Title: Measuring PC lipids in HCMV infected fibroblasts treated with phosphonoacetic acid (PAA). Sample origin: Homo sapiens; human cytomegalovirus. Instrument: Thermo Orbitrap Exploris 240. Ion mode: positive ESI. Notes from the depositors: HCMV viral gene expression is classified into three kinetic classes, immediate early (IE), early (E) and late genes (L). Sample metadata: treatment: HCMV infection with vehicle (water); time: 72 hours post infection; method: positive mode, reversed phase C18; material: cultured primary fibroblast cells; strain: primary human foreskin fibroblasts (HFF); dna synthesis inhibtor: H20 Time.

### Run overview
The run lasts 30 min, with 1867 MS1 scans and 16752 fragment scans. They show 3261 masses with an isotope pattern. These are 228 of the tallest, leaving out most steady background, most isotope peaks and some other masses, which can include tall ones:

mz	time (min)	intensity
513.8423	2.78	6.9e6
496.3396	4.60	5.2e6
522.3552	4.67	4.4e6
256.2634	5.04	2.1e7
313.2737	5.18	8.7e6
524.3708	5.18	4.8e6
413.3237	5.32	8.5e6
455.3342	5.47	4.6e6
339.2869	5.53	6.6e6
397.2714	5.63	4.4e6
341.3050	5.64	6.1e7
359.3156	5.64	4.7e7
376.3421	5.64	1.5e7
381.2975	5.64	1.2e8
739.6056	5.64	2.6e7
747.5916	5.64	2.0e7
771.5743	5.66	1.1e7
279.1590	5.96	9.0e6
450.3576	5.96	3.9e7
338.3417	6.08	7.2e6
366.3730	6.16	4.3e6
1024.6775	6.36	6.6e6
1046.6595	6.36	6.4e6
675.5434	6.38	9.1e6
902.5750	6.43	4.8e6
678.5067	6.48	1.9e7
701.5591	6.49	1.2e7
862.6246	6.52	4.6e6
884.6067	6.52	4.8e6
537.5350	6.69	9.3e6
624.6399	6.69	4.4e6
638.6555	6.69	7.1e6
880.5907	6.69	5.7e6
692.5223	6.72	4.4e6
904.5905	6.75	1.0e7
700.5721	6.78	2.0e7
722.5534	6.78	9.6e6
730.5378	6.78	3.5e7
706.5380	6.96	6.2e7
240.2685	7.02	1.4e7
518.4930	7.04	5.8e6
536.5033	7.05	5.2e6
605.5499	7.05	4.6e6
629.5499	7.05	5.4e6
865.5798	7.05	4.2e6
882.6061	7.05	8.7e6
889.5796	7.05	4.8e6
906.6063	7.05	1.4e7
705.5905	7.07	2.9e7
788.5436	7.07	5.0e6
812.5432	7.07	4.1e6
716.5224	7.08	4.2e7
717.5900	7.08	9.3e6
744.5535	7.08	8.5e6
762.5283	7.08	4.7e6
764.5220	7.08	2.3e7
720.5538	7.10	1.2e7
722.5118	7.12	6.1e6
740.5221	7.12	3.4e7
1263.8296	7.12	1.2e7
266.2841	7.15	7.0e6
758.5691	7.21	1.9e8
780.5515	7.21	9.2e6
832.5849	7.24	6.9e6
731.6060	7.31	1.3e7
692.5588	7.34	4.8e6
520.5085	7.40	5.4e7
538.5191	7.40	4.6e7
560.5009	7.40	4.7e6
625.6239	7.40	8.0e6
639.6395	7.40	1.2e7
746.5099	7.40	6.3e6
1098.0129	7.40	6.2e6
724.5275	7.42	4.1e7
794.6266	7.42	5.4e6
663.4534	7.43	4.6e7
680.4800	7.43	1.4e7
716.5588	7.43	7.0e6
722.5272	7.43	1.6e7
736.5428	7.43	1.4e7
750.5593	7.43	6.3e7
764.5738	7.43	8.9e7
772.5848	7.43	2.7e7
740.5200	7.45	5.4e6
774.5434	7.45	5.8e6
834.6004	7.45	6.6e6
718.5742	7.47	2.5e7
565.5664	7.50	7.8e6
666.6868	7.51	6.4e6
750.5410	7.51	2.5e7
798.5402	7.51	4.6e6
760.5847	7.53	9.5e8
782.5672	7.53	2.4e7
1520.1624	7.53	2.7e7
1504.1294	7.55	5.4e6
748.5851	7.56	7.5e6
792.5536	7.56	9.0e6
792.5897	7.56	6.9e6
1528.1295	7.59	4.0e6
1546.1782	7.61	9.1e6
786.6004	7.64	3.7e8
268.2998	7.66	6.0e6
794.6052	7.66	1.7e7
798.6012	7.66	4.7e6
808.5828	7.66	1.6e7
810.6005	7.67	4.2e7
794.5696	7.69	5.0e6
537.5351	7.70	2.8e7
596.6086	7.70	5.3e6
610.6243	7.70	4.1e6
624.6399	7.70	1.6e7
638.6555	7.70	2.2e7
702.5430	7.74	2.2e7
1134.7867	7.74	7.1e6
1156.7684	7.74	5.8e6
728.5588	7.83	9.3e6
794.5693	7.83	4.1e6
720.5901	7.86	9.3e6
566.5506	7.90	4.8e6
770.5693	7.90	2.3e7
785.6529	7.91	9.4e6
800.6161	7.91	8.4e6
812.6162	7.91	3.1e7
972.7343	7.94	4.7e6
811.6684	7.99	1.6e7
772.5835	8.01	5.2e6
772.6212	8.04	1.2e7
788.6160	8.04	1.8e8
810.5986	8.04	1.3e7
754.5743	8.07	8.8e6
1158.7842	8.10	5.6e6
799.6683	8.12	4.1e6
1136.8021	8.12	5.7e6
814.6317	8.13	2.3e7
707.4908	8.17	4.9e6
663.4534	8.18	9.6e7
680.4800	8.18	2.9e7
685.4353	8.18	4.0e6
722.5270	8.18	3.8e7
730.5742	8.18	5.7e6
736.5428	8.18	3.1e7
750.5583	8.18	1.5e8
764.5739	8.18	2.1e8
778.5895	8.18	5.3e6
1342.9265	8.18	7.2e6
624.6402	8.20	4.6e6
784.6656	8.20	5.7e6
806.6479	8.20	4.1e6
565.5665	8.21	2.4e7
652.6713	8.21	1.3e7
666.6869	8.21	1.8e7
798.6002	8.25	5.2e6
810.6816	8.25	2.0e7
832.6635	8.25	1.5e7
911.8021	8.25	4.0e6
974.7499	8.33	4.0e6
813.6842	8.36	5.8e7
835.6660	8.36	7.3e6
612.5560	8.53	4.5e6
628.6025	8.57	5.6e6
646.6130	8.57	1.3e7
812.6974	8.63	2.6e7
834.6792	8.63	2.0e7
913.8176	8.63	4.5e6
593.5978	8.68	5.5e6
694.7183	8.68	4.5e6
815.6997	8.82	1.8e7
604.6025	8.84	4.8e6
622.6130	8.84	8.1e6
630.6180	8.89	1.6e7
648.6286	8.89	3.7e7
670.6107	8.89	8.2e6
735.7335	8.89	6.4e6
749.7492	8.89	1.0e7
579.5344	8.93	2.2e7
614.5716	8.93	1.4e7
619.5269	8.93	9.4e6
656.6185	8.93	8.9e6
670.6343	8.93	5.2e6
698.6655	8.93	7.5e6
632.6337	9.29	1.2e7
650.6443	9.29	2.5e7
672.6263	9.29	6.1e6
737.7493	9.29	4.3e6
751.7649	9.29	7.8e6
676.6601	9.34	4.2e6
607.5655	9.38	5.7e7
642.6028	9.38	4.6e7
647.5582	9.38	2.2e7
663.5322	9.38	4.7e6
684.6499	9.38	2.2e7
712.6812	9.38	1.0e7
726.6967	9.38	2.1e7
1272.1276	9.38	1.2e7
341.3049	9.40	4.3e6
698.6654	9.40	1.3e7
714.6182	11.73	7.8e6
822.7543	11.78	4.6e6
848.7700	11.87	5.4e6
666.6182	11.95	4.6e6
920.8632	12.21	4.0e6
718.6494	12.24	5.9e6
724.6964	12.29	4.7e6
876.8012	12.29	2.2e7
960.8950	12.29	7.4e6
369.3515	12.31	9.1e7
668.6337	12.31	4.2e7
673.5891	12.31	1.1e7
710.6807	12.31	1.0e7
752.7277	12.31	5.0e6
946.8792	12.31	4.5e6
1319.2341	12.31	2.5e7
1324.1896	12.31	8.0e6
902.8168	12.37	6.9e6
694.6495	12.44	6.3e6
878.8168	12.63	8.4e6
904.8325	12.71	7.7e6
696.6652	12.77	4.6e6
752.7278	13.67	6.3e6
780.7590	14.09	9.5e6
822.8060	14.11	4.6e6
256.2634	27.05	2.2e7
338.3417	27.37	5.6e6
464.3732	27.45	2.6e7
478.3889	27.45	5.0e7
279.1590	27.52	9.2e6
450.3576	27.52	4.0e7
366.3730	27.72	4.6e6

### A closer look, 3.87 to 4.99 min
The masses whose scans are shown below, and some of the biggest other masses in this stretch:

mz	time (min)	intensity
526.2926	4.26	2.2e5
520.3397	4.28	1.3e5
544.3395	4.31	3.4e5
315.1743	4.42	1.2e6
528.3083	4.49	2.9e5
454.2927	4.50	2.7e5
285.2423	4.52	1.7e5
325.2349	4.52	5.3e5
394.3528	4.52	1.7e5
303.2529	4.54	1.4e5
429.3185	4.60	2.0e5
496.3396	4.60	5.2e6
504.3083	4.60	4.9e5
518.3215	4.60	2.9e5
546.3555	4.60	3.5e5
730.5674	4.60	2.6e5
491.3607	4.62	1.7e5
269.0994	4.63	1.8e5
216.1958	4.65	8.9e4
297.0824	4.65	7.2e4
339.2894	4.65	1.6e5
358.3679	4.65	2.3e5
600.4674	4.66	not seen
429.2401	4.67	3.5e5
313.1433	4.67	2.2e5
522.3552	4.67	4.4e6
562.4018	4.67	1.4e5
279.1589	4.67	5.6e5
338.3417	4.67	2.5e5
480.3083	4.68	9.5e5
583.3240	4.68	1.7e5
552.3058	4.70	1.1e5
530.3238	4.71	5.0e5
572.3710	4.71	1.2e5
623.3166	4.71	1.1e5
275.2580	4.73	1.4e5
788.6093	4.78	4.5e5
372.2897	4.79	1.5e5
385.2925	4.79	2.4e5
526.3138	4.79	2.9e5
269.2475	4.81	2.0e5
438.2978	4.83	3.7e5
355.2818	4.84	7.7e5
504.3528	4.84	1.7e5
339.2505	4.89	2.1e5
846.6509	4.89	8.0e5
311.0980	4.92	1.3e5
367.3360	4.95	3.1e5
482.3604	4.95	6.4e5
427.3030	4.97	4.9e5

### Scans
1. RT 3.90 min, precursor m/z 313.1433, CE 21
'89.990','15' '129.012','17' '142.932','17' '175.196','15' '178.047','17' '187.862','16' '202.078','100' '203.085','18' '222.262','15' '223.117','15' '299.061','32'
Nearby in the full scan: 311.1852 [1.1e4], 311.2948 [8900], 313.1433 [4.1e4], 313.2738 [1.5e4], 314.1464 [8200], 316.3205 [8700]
Tentative composition C19H21O4+. A better scan would help confirm this. Much of the strong signal is not assigned to this ion.

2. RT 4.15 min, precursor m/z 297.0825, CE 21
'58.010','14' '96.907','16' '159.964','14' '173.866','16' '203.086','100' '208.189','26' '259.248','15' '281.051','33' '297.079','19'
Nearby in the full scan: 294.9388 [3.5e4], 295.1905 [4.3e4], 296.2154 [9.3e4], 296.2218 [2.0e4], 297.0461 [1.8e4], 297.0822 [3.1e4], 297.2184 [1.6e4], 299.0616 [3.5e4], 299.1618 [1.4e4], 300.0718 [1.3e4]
Reads as siloxane background ion. The spectrum may be mixed.

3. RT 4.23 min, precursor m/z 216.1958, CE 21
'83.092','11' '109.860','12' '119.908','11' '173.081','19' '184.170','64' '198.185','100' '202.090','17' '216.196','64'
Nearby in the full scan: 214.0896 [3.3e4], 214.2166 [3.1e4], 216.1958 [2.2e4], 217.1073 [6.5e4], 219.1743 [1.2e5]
Likely formula C12H25NO2 ([M+H]+, ion C12H26NO2+).
Peak assignments: 216.196 = C12H26NO2+ (precursor); 198.185 = C12H24NO+; 184.170 = C11H22NO+

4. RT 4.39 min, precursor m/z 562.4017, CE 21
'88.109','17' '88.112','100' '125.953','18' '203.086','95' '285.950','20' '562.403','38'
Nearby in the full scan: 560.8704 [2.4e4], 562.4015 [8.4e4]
Ranked ion formulas (unconfirmed): C33H57NO4P+, score 0.08.

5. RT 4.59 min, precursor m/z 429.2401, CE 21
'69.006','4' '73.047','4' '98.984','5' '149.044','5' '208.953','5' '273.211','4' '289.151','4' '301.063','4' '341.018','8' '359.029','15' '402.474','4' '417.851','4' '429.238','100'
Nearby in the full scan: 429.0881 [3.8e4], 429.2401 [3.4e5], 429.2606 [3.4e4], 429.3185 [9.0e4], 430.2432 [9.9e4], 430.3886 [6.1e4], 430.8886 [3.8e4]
Reads as siloxane background ion. A better scan would help confirm this.

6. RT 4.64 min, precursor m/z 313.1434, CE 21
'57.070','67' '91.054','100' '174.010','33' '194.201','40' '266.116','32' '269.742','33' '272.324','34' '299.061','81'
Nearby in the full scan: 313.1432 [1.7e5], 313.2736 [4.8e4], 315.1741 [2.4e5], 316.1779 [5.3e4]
[M+H]+ of C19H20O4; a weak lead is Benzyl butyl phthalate, CCCCOC(=O)c1ccccc1C(=O)OCc1ccccc1 or something close to it.

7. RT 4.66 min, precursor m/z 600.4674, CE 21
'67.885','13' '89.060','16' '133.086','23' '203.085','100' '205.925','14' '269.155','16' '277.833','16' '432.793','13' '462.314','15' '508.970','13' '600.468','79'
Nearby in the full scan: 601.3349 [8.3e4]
Tentative composition C30H66NO10+. A better scan would help confirm this.

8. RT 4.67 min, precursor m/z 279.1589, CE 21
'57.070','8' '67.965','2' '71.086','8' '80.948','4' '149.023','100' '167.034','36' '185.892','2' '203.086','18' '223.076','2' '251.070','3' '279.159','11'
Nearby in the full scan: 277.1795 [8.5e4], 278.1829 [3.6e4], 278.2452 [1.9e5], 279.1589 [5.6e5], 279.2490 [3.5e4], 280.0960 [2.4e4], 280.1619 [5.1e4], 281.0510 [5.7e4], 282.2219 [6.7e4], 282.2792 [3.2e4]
Tentatively MEHP, CCCCC(CC)COC(=O)c1ccccc1C(=O)O (C16H22O4, [M+H]+). Class: Benzene and substituted derivatives.
Peak assignments: 279.159 = C16H23O4+ (precursor); 167.034 = C8H7O4+; 149.023 = C8H5O3+; 71.086 = C5H11+; 57.070 = C4H9+
Ranked candidates for C16H22O4 [M+H]+: MEHP, CCCCC(CC)COC(=O)c1ccccc1C(=O)O (66%); Octyl hydrogen phthalate, CCCCCCCCOC(=O)c1ccccc1C(=O)O (4%); not listed (30%)

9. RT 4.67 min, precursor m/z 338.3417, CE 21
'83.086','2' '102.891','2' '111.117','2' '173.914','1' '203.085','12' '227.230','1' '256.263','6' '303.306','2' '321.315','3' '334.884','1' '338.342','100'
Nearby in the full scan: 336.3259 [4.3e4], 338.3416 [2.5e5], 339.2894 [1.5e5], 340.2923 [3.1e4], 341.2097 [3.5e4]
The ion is C22H44NO+.

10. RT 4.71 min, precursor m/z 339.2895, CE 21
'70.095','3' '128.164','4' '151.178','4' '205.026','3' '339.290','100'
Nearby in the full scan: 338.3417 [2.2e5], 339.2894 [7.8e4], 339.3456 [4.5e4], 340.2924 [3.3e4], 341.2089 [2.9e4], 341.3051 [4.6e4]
Tentative composition C21H39O3+. A better scan would help confirm this.

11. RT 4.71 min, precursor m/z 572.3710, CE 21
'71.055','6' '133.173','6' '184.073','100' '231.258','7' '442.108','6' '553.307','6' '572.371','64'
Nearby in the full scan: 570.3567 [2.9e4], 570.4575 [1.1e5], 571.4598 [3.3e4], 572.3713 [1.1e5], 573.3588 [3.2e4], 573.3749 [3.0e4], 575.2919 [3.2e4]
Tentative composition C30H55NO7P+.
Peak assignments: 572.371 = C30H55NO7P+ (precursor); 184.073 = C5H15NO4P+

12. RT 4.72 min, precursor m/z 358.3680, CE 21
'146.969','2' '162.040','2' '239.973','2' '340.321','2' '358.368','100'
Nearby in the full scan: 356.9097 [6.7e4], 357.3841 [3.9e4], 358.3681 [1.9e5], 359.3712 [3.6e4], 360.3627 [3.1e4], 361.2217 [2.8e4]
Tentative composition C22H48NO2+.

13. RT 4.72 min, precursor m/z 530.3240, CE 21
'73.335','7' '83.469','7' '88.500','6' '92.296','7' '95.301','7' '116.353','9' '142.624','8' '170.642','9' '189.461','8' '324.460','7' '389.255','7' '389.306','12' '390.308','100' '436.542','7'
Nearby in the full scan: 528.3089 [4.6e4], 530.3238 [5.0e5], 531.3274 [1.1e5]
Tentative composition C27H49NO7P+. A better scan would help confirm this.

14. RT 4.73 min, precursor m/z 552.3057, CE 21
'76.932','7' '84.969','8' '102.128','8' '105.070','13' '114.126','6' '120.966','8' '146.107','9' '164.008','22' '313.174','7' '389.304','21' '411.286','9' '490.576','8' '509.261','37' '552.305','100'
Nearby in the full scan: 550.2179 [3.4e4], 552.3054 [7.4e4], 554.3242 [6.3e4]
Tentative composition C27H48NNaO7P+.
Peak assignments: 552.305 = C27H48NNaO7P+ (precursor); 411.286 = C25H40NaO3+; 389.304 = C25H41O3+; 164.008 = C2H8NNaO4P+; 105.070 = C8H9+; 102.128 = C6H16N+

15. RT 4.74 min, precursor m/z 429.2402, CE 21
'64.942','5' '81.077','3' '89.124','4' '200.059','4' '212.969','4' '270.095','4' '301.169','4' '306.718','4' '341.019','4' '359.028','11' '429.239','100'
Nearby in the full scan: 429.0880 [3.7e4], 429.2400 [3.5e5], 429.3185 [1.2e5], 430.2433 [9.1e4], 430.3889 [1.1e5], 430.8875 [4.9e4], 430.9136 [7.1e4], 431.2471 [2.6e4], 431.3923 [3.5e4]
Reads as siloxane background ion. A better scan would help confirm this.

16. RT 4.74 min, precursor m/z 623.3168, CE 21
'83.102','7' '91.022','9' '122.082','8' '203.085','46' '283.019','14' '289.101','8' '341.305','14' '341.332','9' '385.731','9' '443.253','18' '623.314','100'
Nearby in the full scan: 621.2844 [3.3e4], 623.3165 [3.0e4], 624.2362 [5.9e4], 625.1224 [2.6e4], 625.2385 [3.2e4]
A weak lead: LPI 18:0, C27H53O12P, [M+Na]+. This ion alone may not settle the call.
Peak assignments: 623.314 = C27H53NaO12P+ (precursor); 443.253 = C21H41NaO6P+; 341.305 = C21H41O3+; 283.019 = C6H13NaO9P+; 203.085 = C16H11+

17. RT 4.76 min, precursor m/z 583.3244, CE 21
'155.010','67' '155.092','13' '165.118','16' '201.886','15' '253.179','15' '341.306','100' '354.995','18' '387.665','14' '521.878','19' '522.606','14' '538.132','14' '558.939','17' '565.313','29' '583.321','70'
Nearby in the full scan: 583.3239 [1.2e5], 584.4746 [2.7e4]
Probably LPI 18:0, C27H53O12P, as [M+H-H2O]+. A better scan would help confirm this.
Peak assignments: 583.321 = C27H52O11P+ (precursor); 565.313 = C27H50O10P+; 341.306 = C21H41O3+; 253.179 = C15H25O3+; 155.010 = C3H8O5P+

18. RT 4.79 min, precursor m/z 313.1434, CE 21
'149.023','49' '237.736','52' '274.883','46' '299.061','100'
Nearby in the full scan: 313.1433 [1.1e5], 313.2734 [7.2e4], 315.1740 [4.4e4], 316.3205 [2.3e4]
Tentative composition C19H21O4+.

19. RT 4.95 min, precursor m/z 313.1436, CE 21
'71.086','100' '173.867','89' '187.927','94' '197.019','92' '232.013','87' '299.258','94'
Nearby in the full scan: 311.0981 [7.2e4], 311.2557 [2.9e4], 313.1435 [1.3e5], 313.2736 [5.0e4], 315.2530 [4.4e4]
Tentative composition C19H21O4+. A better scan would help confirm this.

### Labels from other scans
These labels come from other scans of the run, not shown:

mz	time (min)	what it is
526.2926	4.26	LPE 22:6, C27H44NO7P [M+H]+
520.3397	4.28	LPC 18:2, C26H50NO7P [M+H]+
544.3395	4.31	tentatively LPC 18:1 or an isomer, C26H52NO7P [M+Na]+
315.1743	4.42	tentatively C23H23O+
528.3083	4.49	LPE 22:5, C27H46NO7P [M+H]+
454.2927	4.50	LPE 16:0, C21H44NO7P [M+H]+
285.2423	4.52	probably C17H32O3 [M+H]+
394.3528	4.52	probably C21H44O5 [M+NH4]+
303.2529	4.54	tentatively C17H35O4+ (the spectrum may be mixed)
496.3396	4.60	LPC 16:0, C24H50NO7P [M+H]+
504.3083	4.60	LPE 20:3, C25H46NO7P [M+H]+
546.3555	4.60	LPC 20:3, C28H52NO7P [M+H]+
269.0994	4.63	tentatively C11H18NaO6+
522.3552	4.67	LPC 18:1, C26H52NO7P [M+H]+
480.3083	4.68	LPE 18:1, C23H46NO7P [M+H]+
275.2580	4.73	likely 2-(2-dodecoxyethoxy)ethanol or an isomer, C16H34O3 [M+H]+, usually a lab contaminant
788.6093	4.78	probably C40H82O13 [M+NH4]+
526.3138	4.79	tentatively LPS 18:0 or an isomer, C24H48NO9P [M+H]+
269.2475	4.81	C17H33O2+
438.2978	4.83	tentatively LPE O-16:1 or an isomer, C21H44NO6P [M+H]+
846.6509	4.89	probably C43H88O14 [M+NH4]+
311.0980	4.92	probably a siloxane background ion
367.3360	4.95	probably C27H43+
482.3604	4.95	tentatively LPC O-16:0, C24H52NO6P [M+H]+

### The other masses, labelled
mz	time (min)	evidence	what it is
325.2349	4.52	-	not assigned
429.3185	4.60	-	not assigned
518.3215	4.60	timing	probably [M+Na]+ of the molecule that gives 496.3396 (LPC 16:0)
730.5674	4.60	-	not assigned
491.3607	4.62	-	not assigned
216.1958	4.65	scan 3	probably C12H25NO2 [M+H]+
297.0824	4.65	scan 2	probably a siloxane background ion
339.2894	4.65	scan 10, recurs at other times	tentatively C21H39O3+ (perhaps background, or a peak's tail)
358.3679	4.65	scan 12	tentatively C22H48NO2+
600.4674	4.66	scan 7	tentatively C30H66NO10+ (not in the survey scan, so doubtful)
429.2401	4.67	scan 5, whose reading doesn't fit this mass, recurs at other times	not assigned (perhaps background, or a peak's tail)
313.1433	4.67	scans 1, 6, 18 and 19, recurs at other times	tentatively Benzyl butyl phthalate or an isomer, C19H20O4 [M+H]+, usually a lab contaminant (perhaps background, or a peak's tail)
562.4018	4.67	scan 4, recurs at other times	not assigned (perhaps background, or a peak's tail)
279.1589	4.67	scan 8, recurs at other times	tentatively MEHP, C16H22O4 [M+H]+, usually a lab contaminant (perhaps background, or a peak's tail)
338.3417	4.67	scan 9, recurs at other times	probably C22H44NO+ (perhaps background, or a peak's tail)
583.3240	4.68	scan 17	likely LPI 18:0, C27H53O12P [M+H-H2O]+
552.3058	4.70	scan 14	tentatively C27H48NNaO7P+
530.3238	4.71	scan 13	tentatively C27H49NO7P+
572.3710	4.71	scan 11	tentatively C30H55NO7P+
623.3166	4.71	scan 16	tentatively LPI 18:0, C27H53O12P [M+Na]+
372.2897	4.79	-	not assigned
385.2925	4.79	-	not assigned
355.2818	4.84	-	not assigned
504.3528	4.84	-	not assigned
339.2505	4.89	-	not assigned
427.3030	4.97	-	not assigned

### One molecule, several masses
- At 4.60 min, 2 masses probably come from one molecule, LPC 16:0 (C24H50NO7P): 496.3396 [M+H]+ and 518.3215 [M+Na]+.